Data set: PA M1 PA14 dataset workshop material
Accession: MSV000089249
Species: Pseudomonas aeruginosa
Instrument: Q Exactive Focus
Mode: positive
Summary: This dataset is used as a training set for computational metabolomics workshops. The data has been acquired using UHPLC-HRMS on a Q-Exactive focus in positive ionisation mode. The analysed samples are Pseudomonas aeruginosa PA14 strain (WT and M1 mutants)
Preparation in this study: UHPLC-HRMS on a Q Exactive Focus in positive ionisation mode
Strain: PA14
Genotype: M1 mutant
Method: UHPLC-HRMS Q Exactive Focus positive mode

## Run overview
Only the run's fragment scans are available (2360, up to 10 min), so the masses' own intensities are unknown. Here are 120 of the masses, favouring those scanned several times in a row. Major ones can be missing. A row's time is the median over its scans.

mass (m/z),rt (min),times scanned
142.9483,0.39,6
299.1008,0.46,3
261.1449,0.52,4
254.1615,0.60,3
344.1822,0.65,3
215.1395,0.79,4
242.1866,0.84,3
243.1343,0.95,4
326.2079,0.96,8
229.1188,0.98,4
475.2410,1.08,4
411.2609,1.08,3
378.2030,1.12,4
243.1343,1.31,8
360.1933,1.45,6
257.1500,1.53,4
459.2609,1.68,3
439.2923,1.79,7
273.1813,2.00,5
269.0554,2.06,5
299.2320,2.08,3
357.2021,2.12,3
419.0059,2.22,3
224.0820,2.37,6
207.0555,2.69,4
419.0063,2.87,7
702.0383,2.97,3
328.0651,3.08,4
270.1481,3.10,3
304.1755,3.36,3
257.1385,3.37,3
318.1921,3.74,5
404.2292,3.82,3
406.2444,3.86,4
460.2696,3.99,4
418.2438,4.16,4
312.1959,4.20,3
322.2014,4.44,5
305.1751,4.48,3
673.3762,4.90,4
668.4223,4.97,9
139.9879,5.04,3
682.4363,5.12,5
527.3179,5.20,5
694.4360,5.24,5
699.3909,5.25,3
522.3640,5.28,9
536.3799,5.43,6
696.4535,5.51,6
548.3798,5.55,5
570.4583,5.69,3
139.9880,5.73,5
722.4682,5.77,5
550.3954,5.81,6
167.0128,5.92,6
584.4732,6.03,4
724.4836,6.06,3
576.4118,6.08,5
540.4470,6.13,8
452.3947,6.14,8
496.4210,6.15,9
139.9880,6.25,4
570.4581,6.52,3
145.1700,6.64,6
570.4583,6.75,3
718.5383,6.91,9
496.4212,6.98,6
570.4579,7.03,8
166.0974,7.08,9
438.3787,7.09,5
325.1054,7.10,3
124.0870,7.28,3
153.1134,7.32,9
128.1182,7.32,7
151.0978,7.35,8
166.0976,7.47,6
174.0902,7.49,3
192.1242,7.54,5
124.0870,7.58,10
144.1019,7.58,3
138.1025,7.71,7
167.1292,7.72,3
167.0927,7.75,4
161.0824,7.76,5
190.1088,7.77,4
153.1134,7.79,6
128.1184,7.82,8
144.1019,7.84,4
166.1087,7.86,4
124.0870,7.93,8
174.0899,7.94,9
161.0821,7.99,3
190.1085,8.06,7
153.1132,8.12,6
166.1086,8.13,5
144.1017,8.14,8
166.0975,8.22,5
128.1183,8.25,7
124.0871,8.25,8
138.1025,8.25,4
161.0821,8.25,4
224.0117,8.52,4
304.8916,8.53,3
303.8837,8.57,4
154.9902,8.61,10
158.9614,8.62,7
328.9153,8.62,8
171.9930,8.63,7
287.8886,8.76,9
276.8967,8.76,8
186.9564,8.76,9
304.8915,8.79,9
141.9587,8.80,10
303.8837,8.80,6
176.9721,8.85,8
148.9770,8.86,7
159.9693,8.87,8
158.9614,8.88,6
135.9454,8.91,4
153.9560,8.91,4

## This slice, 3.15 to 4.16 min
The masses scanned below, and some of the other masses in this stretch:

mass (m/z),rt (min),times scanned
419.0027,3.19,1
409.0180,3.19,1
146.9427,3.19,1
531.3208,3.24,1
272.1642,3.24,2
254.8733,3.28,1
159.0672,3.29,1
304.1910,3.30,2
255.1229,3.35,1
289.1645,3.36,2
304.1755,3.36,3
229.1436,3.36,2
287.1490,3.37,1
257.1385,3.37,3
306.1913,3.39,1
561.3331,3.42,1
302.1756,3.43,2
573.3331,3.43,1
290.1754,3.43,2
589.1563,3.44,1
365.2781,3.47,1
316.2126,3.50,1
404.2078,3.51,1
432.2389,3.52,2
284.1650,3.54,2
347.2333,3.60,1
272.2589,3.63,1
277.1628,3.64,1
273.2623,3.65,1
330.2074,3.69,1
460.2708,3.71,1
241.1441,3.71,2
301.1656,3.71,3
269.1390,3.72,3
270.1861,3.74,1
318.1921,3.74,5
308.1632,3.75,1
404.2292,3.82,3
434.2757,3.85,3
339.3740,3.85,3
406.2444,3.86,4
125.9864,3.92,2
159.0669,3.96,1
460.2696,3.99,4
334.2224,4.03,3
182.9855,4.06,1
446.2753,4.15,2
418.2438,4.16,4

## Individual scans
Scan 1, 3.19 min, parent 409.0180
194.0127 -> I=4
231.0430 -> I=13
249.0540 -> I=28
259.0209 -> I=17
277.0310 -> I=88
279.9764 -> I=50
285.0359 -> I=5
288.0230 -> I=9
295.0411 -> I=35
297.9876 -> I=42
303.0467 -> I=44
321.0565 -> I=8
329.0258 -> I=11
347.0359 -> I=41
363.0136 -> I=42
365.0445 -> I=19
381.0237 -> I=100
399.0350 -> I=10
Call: Mass differences fit CO to 381.0237, CH2O2 to 363.0136, C5H7NO3 to 279.9764.

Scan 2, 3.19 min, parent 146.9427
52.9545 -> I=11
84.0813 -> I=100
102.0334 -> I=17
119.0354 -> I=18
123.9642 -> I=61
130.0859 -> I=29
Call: Unknown.

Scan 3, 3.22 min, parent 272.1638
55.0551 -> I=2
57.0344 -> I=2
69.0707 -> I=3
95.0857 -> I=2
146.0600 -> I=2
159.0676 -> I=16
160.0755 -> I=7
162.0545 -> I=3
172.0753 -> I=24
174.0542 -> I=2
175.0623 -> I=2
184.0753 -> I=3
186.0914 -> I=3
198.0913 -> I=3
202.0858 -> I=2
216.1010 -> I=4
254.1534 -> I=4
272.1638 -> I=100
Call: Mass differences fit H2O to 254.1534, C4H8 to 216.1010. Low-mass fragments fit 95.0857 C7H11+, 69.0707 C5H9+, 55.0551 C4H7+.

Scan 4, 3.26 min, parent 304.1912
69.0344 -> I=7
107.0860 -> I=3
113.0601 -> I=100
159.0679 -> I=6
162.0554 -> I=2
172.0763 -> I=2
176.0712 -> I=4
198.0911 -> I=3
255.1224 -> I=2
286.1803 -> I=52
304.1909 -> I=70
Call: The ion is C18H26NO3+. Class: Quinolines and derivatives.
Peaks: 69.0344 = C4H5O+ | 113.0601 = C6H9O2+ loss of C12H17NO | 286.1803 = C18H24NO2+ loss of H2O | 304.1909 = precursor

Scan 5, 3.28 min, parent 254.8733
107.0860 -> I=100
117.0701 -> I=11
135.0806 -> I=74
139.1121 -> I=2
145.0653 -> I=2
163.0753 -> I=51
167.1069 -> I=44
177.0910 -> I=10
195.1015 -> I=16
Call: No confident match or formula.

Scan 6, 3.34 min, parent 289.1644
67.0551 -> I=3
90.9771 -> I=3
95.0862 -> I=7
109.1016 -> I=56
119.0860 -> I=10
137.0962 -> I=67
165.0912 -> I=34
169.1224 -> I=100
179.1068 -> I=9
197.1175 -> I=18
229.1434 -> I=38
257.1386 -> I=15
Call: Ion C14H25O6+, likely [M+H]+ of C14H24O6; structure open.
Peaks: 95.0862 = C7H11+ loss of C7H14O6 | 109.1016 = C8H13+ loss of C6H12O6 | 119.0860 = C9H11+ | 137.0962 = C9H13O+ loss of C5H12O5 | 169.1224 = C10H17O2+ loss of C4H8O4 | 179.1068 = C11H15O2+ | 197.1175 = C11H17O3+ loss of C3H8O3 | 229.1434 = C12H21O4+ loss of C2H4O2 | 257.1386 = C13H21O5+ loss of CH4O

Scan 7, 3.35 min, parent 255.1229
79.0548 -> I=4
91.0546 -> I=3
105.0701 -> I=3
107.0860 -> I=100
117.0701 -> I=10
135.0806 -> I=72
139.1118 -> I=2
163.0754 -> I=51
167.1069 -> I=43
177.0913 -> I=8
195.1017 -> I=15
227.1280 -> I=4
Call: The ion is C13H19O5+.
Peaks: 79.0548 = C6H7+ loss of C7H12O5 | 107.0860 = C8H11+ loss of C5H8O5 | 117.0701 = C9H9+ loss of C4H10O5 | 135.0806 = C9H11O+ loss of C4H8O4 | 163.0754 = C10H11O2+ loss of C3H8O3 | 167.1069 = C10H15O2+ loss of C3H4O3 | 177.0913 = C11H13O2+ loss of C2H6O3 | 195.1017 = C11H15O3+ loss of C2H4O2

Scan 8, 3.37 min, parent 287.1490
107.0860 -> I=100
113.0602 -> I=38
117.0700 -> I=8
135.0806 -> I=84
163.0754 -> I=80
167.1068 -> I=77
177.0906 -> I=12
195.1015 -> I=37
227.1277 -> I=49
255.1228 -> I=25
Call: Ion C14H23O6+, likely [M+H]+ of C14H22O6; structure open.
Peaks: 107.0860 = C8H11+ loss of C6H12O6 | 113.0602 = C6H9O2+ loss of C8H14O4 | 117.0700 = C9H9+ | 135.0806 = C9H11O+ loss of C5H12O5 | 167.1068 = C10H15O2+ loss of C4H8O4 | 177.0906 = C11H13O2+ | 195.1015 = C11H15O3+ loss of C3H8O3 | 227.1277 = C12H19O4+ loss of C2H4O2 | 255.1228 = C13H19O5+ loss of CH4O

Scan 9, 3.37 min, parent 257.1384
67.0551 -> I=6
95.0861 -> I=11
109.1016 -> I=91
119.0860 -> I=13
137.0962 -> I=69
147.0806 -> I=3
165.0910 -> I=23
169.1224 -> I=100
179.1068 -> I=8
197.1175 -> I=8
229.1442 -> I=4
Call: The ion is C13H21O5+.
Peaks: 67.0551 = C5H7+ loss of C8H14O5 | 95.0861 = C7H11+ loss of C6H10O5 | 109.1016 = C8H13+ loss of C5H8O5 | 119.0860 = C9H11+ loss of C4H10O5 | 137.0962 = C9H13O+ loss of C4H8O4 | 165.0910 = C10H13O2+ loss of C3H8O3 | 169.1224 = C10H17O2+ loss of C3H4O3 | 179.1068 = C11H15O2+ loss of C2H6O3 | 197.1175 = C11H17O3+ loss of C2H4O2

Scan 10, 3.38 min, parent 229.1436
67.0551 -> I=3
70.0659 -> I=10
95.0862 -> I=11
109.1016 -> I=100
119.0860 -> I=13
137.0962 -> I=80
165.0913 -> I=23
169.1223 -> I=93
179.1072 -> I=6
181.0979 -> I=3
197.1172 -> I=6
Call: The ion is C12H21O4+.
Peaks: 95.0862 = C7H11+ loss of C5H10O4 | 109.1016 = C8H13+ loss of C4H8O4 | 119.0860 = C9H11+ | 137.0962 = C9H13O+ loss of C3H8O3 | 165.0913 = C10H13O2+ | 169.1223 = C10H17O2+ loss of C2H4O2 | 179.1072 = C11H15O2+ | 197.1172 = C11H17O3+ loss of CH4O

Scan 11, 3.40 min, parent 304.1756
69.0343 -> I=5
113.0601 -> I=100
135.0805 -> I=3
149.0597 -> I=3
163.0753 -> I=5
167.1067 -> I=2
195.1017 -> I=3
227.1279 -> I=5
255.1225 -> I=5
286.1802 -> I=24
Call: Elutes with scan 8, and the two masses fit one molecule, C14H22O6, as [M+H]+ there and [M+NH4]+ here. [M+NH4]+ of C14H22O6; best candidate, uncertain: C=C(C)C(=O)OCCOCCOCCOC(=O)C(=C)C. Class: Carboxylic acids and derivatives.
Peaks: 69.0343 = C4H5O+ | 113.0601 = C6H9O2+ loss of C8H17NO4 | 163.0753 = C10H11O2+ | 227.1279 = C12H19O4+ loss of C2H7NO2 | 255.1225 = C13H19O5+
Candidates for C14H22O6 [M+NH4]+, with the chance of each: 0.64 C=C(C)C(=O)OCCOCCOCCOC(=O)C(=C)C | 0.04 C=C(C)C(=O)OC(C)OC(C)OC(C)OC(=O)C(=C)C | 0.32 none of these

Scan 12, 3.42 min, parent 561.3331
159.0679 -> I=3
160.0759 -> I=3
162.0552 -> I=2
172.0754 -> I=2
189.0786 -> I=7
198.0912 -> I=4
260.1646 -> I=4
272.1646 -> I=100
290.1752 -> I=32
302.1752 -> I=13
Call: Tentative formulas, best first: C34H45N2O5+, score 0.50.

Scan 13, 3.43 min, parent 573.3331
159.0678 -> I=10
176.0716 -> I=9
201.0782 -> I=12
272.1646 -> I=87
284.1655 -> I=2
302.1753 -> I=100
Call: Tentative formulas, best first: C35H45N2O5+, score 0.44.

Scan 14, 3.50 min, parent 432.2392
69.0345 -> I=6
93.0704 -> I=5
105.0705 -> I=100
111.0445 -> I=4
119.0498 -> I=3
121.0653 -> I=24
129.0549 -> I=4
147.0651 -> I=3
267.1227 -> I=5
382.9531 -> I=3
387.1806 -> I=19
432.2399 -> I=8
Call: Ion formula probably C24H34NO6+.
Peaks: 69.0345 = C4H5O+ | 93.0704 = C7H9+ | 105.0705 = C8H9+ | 121.0653 = C8H9O+ | 267.1227 = C14H19O5+ loss of C10H15NO | 387.1806 = C22H27O6+ loss of C2H7N | 432.2399 = precursor

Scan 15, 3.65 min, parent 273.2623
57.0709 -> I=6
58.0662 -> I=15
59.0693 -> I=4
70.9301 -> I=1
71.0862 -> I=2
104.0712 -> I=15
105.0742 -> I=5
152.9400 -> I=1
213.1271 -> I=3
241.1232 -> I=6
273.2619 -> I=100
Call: [M+H]+ of C16H33NO2; probably 2-(Dodecyldimethylammonio)acetate, CCCCCCCCCCCC[N+](C)(C)CC(=O)[O-] or a near isomer. Class: Carboxylic acids and derivatives. What was isolated is the M+1 isotope of that ion.

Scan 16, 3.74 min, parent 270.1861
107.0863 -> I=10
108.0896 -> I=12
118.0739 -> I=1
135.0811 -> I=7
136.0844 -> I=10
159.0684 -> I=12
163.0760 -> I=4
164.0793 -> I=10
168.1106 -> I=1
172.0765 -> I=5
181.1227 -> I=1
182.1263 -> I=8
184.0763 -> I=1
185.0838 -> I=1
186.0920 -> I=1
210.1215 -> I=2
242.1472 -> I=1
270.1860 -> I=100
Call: Low-mass fragments fit 135.0811 C9H11O+, 107.0863 C8H11+.

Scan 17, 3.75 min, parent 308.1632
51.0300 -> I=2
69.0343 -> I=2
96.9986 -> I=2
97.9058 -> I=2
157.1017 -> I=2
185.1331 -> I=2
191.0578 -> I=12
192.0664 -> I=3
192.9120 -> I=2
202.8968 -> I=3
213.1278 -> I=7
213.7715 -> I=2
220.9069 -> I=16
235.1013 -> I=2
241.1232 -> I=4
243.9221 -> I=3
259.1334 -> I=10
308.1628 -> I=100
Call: Low-mass fragments fit 157.1017 C12H13+, 69.0343 C4H5O+.

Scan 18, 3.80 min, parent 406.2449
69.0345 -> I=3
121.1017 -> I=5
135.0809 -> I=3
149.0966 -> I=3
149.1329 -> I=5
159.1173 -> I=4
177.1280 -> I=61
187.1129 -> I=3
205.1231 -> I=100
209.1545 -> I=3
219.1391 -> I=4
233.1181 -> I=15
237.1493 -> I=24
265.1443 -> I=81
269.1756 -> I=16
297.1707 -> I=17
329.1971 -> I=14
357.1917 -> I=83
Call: Ion C19H36NO8+, likely [M+NH4]+ of C19H32O8; structure open. Class: Carboxylic acids and derivatives.
Peaks: 121.1017 = C9H13+ | 149.1329 = C11H17+ | 159.1173 = C12H15+ | 177.1280 = C12H17O+ | 205.1231 = C13H17O2+ | 269.1756 = C15H25O4+ loss of C4H11NO4 | 297.1707 = C16H25O5+ | 329.1971 = C17H29O6+ loss of C2H7NO2 | 357.1917 = C18H29O7+

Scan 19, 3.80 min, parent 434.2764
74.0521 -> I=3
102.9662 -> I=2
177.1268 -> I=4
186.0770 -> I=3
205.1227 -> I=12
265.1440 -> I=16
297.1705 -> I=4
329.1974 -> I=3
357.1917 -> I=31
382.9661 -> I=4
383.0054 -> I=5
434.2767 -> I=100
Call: Ion formula probably C21H40NO8+. This spectrum alone may not be enough to confirm it.
Peaks: 186.0770 = C8H12NO4+ | 205.1227 = C13H17O2+ | 329.1974 = C17H29O6+ loss of C4H11NO2 | 357.1917 = C18H29O7+ | 434.2767 = precursor
Candidates for C21H36O8 [M+NH4]+, with the chance of each: 0.09 [7-acetyloxy-4,4-bis(3-acetyloxypropyl)heptyl] acetate, CC(=O)OCCCC(CCCOC(C)=O)(CCCOC(C)=O)CCCOC(C)=O | 0.06 [(2S,3S,4R)-2,3,4-triacetyloxytridecyl] acetate, CCCCCCCCCC(OC(C)=O)C(OC(C)=O)C(COC(C)=O)OC(C)=O | 0.85 none of these

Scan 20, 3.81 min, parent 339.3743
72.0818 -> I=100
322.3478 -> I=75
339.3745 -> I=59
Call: Tentatively N'-[(Z)-octadec-9-enyl]butane-1,4-diamine, CCCCCCCCC=CCCCCCCCCNCCCCN or a related isomer (C22H46N2, [M+H]+). A better scan would help confirm this.
Peaks: 72.0818 = C4H10N+ | 322.3478 = C22H44N+ loss of NH3 | 339.3745 = precursor

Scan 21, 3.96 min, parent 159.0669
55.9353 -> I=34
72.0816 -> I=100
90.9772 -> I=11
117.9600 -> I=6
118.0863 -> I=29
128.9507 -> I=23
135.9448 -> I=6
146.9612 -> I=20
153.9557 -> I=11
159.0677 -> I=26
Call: Unknown.

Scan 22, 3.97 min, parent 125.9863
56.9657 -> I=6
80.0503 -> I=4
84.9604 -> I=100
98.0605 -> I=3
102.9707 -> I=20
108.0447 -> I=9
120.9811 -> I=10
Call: Reads as calcium adduct ion (CaC3H4NO2+).

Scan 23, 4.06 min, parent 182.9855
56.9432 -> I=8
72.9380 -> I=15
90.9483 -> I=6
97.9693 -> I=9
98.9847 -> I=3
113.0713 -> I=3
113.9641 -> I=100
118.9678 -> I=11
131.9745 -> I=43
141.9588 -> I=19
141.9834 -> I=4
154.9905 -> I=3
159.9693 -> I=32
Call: Reads as inorganic or metal-containing ion.

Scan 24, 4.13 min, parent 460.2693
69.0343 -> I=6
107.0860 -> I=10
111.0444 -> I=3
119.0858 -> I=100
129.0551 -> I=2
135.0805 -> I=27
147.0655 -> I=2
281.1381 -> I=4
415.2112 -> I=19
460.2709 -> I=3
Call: Tentative formulas, best first: C26H38NO6+, score 0.68. If C26H38NO6+: peaks explained: 415.2112 C24H31O6+, 281.1381 C15H21O5+, 135.0805 C9H11O+, 119.0858 C9H11+, 107.0860 C8H11+, 69.0343 C4H5O+. Mass differences fit C2H7N to 415.2112.

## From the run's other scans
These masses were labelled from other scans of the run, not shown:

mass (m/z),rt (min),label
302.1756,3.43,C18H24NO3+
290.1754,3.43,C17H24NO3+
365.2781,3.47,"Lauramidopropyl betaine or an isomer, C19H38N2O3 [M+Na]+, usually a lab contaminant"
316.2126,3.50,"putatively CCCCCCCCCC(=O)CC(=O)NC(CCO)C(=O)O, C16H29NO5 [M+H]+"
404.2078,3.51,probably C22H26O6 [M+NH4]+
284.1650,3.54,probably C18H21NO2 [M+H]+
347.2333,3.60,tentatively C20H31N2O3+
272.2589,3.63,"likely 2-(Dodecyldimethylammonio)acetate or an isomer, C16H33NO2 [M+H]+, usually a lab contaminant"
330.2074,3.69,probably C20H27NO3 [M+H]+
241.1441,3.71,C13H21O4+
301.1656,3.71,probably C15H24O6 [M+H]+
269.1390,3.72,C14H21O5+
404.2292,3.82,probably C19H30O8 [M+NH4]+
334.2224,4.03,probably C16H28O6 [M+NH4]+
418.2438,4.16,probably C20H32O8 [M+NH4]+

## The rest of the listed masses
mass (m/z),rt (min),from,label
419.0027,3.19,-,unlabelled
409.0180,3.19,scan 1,unlabelled
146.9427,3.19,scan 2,unlabelled
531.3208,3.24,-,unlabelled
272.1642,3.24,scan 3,unlabelled
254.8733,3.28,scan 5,unlabelled
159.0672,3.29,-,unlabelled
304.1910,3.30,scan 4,C18H26NO3+
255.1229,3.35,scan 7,C13H19O5+
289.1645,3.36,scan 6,probably C14H24O6 [M+H]+
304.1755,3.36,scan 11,"tentatively C=C(C)C(=O)OCCOCCOCCOC(=O)C(=C)C, C14H22O6 [M+NH4]+, usually a lab contaminant"
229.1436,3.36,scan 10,C12H21O4+
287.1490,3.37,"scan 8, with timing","probably [M+H]+ of the molecule that gives 304.1755 (tentatively C=C(C)C(=O)OCCOCCOCCOC(=O)C(=C)C), usually a lab contaminant"
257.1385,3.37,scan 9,C13H21O5+
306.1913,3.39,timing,probably [M+NH4]+ of the molecule that gives 289.1645 (C14H24O6)
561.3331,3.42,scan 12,unlabelled
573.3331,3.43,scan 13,unlabelled
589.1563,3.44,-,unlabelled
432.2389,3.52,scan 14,tentatively C24H34NO6+
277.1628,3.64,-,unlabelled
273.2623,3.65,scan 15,perhaps an isotope peak of C16H34NO2+
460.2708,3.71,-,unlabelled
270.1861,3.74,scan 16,unlabelled
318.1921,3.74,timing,probably [M+NH4]+ of the molecule that gives 301.1656 (C15H24O6)
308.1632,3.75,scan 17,unlabelled
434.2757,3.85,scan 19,tentatively C21H40NO8+
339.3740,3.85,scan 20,"tentatively N'-[(Z)-octadec-9-enyl]butane-1,4-diamine or an isomer, C22H46N2 [M+H]+"
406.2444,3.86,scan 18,probably C19H32O8 [M+NH4]+
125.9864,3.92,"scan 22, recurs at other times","probably a calcium adduct ion (perhaps background, or a peak's tail)"
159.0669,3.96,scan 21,unlabelled
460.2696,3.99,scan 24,unlabelled
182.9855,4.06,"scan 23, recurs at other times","probably an inorganic or metal-containing ion (perhaps background, or a peak's tail)"
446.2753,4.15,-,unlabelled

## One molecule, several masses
- At 3.36 min, 2 masses probably come from one molecule, C14H24O6: 289.1645 [M+H]+ and 306.1913 [M+NH4]+.
- At 3.36 min, 2 masses probably come from one molecule, tentatively C=C(C)C(=O)OCCOCCOCCOC(=O)C(=C)C (C14H22O6), usually a lab contaminant: 304.1755 [M+NH4]+ and 287.1490 [M+H]+.
- At 3.71 min, 2 masses probably come from one molecule, C15H24O6: 301.1656 [M+H]+ and 318.1921 [M+NH4]+.